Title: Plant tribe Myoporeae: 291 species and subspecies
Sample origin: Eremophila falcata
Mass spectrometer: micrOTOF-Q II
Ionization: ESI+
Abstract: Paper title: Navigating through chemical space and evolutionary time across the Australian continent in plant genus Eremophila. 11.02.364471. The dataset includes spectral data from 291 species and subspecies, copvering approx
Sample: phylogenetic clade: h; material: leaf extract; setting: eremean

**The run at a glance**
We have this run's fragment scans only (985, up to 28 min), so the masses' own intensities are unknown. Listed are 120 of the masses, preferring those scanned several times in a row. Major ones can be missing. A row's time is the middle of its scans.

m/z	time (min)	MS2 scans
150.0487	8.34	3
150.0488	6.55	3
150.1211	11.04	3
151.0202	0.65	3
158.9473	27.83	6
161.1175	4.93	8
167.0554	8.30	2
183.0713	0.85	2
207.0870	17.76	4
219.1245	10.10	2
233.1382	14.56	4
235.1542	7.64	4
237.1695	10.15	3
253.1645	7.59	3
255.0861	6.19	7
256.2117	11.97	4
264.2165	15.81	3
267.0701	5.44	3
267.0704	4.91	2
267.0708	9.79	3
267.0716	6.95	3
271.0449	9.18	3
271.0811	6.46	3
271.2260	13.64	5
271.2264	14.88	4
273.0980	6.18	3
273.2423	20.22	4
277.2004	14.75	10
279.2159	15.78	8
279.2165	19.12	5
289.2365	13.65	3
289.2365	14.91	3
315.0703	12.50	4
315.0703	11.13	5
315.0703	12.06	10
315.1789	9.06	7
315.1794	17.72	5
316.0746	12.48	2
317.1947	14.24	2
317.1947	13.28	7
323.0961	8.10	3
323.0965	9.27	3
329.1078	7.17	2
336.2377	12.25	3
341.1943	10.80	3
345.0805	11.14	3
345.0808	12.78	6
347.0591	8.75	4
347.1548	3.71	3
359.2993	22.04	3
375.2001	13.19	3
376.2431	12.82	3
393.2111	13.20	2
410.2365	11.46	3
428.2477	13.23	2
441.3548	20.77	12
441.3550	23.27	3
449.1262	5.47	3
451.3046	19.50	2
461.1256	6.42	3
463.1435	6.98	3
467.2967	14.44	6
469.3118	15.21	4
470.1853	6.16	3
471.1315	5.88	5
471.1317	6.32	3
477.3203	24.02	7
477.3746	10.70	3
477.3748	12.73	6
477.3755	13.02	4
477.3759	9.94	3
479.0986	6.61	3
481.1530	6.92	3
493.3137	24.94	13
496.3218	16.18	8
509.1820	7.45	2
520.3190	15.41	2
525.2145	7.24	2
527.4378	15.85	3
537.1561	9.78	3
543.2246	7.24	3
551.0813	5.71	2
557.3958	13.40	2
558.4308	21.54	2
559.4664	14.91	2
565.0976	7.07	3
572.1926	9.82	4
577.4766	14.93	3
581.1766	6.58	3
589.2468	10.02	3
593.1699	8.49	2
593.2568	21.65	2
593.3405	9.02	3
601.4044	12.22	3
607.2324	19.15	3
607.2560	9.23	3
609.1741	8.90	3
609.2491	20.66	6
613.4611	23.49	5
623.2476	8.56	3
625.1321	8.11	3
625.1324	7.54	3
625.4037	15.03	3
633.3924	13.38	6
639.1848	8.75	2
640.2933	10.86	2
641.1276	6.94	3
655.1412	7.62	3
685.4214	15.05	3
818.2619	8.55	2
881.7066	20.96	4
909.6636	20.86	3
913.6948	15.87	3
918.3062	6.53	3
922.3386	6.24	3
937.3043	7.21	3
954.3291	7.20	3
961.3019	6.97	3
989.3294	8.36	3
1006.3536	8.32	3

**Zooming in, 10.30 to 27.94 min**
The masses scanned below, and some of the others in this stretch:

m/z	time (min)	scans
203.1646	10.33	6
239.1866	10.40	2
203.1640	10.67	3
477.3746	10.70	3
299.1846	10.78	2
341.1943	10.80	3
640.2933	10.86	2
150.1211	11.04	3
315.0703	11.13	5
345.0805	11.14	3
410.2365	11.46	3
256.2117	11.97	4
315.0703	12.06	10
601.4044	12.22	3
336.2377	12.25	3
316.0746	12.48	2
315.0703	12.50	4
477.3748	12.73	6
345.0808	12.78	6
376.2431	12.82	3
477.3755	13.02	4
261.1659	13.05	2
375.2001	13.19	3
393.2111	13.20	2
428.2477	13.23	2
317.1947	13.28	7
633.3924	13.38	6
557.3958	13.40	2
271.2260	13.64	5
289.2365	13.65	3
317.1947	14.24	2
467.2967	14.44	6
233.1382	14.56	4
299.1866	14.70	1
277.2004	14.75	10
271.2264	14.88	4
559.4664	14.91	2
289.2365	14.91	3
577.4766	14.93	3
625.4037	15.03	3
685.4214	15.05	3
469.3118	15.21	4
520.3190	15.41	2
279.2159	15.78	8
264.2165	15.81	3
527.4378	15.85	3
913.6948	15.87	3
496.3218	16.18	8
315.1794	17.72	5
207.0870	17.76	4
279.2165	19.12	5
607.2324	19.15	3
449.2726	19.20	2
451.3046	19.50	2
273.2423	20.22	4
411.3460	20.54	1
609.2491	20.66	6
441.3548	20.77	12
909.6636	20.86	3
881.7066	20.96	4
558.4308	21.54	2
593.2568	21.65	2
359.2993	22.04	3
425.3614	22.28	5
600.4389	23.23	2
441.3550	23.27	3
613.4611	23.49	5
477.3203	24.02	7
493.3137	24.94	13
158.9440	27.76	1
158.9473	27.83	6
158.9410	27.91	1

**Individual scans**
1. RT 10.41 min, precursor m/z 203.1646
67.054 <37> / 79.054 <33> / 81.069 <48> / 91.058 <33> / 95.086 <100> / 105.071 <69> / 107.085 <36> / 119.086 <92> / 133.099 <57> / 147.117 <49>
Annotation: The ion is C11H23O3+. A better scan would help confirm this.

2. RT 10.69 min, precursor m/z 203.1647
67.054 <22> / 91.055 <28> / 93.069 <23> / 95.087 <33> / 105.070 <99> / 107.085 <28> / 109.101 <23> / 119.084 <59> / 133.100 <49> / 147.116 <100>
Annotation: The ion is C11H23O3+.

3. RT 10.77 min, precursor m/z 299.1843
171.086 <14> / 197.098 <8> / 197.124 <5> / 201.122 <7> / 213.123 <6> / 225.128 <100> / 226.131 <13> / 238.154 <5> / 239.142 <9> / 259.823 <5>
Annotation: The ion is C16H27O5+. A better scan would help confirm this.

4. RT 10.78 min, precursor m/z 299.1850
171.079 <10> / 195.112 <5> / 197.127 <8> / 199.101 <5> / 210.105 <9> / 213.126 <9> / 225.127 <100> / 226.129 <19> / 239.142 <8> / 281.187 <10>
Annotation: The ion is C16H27O5+. A better scan would help confirm this.

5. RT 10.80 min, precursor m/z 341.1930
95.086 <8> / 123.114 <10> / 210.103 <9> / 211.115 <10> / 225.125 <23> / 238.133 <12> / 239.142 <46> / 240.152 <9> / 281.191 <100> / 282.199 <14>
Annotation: Ion formula probably C16H30NaO6+. The call may need more than this one scan.

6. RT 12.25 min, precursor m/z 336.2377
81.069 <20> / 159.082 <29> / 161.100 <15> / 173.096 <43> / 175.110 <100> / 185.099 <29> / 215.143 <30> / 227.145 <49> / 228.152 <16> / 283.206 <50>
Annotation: Ion formula probably C16H34NO6+. The call may need more than this one scan. Much of the strong signal is not assigned to this ion.

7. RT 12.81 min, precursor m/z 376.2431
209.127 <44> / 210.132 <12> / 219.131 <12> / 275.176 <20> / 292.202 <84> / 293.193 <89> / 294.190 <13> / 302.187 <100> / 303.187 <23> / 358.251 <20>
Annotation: Ion formula probably C22H34NO4+. A better scan would help confirm this.

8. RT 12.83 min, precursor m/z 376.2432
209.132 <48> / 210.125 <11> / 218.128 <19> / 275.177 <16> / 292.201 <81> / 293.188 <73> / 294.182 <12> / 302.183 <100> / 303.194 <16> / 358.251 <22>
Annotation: Ion formula probably C22H34NO4+. A better scan would help confirm this.

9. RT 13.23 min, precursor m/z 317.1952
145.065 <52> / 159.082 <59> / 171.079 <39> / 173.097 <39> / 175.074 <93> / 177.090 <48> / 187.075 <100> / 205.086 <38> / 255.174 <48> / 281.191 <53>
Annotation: Likely calcium adduct ion: CaC16H34OCl+.

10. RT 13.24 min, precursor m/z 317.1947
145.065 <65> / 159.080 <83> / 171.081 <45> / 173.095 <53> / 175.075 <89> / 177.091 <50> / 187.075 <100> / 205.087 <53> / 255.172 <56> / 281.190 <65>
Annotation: Likely calcium adduct ion: CaC16H34OCl+.

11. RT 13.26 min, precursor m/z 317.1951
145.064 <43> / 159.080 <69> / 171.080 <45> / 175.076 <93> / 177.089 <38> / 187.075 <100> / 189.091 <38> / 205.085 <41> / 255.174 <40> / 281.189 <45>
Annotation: Likely calcium adduct ion: CaC16H34OCl+.

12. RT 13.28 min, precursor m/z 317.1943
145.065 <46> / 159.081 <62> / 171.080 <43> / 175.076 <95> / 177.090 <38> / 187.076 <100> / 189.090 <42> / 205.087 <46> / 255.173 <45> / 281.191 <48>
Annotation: Likely calcium adduct ion: CaC16H34OCl+.

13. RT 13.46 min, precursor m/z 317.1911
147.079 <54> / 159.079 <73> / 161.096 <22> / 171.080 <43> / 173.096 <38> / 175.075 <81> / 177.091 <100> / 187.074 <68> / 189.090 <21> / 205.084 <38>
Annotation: Likely calcium adduct ion: CaC16H34OCl+.

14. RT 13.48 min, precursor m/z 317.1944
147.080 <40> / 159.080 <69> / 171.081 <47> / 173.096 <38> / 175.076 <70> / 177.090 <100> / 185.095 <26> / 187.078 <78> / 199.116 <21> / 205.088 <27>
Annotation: Likely calcium adduct ion: CaC16H34OCl+.

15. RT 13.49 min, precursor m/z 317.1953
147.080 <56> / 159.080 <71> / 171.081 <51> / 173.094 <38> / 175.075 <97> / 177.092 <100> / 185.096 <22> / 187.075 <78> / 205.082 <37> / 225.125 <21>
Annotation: Likely calcium adduct ion: CaC16H34OCl+.

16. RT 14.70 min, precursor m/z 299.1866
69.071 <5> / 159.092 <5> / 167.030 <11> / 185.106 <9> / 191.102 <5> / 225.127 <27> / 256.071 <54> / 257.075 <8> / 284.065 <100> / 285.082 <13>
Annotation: Ion formula probably C16H27O5+. A better scan would help confirm this.

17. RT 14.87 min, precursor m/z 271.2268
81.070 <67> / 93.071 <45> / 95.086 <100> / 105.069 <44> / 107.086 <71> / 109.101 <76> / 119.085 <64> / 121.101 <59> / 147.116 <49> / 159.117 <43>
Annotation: Fragment formulas: 109.101 C8H13+, 107.086 C8H11+, 95.086 C7H11+. Ion formula probably C16H31O3+.

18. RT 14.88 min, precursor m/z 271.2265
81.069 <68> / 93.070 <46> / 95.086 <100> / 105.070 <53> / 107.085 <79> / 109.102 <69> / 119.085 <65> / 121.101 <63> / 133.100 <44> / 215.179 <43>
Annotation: Peaks explained: 107.085 C8H11+, 95.086 C7H11+. Ion formula probably C16H31O3+.

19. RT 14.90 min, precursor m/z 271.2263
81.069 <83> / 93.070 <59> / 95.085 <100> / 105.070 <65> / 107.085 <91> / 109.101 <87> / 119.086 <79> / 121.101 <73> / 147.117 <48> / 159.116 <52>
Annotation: Ion formula probably C16H31O3+.

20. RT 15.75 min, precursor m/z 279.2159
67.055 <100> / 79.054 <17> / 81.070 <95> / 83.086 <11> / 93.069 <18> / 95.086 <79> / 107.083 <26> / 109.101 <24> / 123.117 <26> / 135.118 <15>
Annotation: Ion formula probably C14H31O5+. The call may need more than this one scan.

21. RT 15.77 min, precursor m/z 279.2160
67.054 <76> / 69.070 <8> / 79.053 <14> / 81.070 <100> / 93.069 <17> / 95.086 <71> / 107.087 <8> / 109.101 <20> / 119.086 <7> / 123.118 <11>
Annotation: Ion formula probably C14H31O5+. The call may need more than this one scan.

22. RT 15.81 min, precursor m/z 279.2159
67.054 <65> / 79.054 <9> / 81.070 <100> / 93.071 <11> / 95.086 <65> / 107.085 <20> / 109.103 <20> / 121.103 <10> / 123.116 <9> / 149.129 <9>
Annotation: Ion formula probably C14H31O5+. The call may need more than this one scan.

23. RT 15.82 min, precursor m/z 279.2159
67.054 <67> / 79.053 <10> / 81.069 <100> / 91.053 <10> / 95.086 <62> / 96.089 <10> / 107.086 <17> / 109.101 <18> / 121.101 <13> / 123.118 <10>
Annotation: Ion formula probably C14H31O5+. The call may need more than this one scan.

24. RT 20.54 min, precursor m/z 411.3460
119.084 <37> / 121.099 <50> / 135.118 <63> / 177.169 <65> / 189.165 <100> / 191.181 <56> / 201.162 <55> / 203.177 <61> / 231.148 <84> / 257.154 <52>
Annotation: Ion formula probably C25H47O4+.

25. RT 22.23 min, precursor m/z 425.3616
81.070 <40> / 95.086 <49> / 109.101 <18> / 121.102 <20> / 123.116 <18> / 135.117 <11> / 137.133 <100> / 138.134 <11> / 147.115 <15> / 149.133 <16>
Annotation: Fragments: 137.133 C10H17+, 121.102 C9H13+, 95.086 C7H11+, 81.070 C6H9+. Ion formula probably C26H49O4+.
Possible structures for C26H48O4 [M+H]+ (probability):
- 9-butanoyloxydocos-13-enoic acid, CCCCCCCCC=CCCCC(CCCCCCCC(=O)O)OC(=O)CCC, p=0.08
- 12-octanoyloxyoctadec-9-enoic acid, CCCCCCCC(=O)OC(CC=CCCCCCCCC(=O)O)CCCCCC, p=0.04
- 3-decanoyloxyhexadec-9-enoic acid, CCCCCCC=CCCCCCC(CC(=O)O)OC(=O)CCCCCCCCC, p=0.03
- other, p=0.85

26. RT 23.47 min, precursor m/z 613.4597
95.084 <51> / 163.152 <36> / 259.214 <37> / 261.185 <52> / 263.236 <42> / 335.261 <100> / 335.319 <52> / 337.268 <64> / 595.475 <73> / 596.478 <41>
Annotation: Ion formula probably C35H65O8+. A better scan would help confirm this.

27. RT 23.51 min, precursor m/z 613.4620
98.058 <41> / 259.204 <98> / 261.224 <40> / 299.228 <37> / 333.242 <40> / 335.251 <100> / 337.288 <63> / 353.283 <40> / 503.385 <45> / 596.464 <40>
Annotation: Ion formula probably C35H65O8+. A better scan would help confirm this.

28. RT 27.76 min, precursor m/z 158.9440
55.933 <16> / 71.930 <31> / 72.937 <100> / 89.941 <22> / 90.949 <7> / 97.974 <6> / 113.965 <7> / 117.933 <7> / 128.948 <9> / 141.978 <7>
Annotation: Likely inorganic or metal-containing ion.

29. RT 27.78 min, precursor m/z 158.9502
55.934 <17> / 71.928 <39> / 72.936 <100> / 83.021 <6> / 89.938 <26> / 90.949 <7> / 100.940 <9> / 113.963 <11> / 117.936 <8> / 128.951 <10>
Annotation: Likely inorganic or metal-containing ion.

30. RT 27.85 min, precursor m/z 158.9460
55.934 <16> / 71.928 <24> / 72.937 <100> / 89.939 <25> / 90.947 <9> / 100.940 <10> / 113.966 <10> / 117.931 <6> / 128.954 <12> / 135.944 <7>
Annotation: Likely inorganic or metal-containing ion.

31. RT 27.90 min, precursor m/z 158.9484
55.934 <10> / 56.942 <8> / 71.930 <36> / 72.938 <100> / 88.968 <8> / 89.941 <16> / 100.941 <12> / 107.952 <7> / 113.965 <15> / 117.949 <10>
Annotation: Likely inorganic or metal-containing ion.

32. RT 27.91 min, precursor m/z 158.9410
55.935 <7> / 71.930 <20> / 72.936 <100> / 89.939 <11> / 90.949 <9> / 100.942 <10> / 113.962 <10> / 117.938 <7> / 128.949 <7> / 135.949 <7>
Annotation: Likely inorganic or metal-containing ion.

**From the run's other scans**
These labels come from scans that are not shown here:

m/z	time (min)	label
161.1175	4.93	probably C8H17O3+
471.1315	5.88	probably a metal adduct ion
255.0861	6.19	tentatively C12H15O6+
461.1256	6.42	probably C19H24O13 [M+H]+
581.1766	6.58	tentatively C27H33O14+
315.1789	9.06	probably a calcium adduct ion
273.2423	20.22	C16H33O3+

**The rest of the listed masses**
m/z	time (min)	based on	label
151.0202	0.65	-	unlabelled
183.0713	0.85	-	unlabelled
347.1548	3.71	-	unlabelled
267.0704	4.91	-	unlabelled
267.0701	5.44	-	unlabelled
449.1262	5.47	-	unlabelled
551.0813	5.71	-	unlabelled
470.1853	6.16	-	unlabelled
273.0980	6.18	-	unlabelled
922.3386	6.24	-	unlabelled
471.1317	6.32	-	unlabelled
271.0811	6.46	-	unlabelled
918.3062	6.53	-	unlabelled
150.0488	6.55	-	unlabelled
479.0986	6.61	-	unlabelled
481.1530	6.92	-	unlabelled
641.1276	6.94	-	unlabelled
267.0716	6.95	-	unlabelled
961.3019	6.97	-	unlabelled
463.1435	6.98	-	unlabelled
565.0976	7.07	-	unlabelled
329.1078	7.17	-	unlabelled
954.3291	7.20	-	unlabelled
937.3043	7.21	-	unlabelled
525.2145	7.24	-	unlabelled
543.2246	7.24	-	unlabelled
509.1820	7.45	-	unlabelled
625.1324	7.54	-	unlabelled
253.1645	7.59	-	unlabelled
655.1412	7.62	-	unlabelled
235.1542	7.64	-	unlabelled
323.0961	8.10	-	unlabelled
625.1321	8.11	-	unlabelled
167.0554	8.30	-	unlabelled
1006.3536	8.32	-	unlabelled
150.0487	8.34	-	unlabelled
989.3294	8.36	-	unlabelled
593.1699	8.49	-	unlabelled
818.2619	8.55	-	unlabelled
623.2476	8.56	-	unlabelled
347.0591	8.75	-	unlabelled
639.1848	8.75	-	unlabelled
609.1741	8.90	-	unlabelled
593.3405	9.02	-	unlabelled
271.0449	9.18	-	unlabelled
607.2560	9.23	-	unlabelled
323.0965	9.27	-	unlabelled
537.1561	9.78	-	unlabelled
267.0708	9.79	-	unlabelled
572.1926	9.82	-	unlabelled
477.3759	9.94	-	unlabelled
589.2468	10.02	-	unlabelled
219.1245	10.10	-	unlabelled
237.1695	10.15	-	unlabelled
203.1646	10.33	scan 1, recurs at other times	probably C11H23O3+ (perhaps background, or a peak's tail)
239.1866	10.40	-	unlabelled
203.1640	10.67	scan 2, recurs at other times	C11H23O3+ (perhaps background, or a peak's tail)
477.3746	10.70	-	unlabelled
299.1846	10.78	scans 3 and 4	probably C16H27O5+
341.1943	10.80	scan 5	tentatively C16H30NaO6+
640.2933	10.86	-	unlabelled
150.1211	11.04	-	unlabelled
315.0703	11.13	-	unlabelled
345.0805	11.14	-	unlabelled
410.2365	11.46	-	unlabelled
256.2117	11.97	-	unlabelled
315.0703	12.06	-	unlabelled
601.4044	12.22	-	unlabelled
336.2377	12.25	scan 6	tentatively C16H34NO6+ (the spectrum may be mixed)
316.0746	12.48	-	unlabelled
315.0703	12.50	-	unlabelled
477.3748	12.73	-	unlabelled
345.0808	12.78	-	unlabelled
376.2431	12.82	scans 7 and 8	tentatively C22H34NO4+
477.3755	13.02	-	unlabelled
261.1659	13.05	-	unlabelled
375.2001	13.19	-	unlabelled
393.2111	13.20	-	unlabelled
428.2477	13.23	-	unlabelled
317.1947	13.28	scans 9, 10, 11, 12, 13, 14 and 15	probably a calcium adduct ion
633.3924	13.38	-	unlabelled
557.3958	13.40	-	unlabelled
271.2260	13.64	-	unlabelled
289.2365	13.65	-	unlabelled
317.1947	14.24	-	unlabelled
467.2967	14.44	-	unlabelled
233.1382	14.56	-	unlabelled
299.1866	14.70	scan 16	tentatively C16H27O5+
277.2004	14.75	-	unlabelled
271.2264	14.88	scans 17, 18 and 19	tentatively C16H31O3+
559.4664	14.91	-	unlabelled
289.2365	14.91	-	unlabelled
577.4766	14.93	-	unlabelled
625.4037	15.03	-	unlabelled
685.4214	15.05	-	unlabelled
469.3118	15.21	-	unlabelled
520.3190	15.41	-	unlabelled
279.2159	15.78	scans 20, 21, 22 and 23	tentatively C14H31O5+
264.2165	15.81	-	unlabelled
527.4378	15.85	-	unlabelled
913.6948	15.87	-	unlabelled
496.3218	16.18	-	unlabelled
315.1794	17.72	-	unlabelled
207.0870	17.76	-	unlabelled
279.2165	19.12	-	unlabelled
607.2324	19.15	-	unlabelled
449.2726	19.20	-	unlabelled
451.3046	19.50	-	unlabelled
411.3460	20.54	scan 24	tentatively C25H47O4+
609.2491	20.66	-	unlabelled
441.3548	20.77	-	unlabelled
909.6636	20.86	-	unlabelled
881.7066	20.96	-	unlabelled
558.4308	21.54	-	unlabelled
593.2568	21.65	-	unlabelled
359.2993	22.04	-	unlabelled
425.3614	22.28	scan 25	tentatively C26H49O4+
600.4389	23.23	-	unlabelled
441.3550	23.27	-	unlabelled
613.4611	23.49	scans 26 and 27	tentatively C35H65O8+
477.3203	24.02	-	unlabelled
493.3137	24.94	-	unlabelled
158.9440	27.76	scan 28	probably an inorganic or metal-containing ion
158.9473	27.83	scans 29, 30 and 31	probably an inorganic or metal-containing ion
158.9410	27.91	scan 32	probably an inorganic or metal-containing ion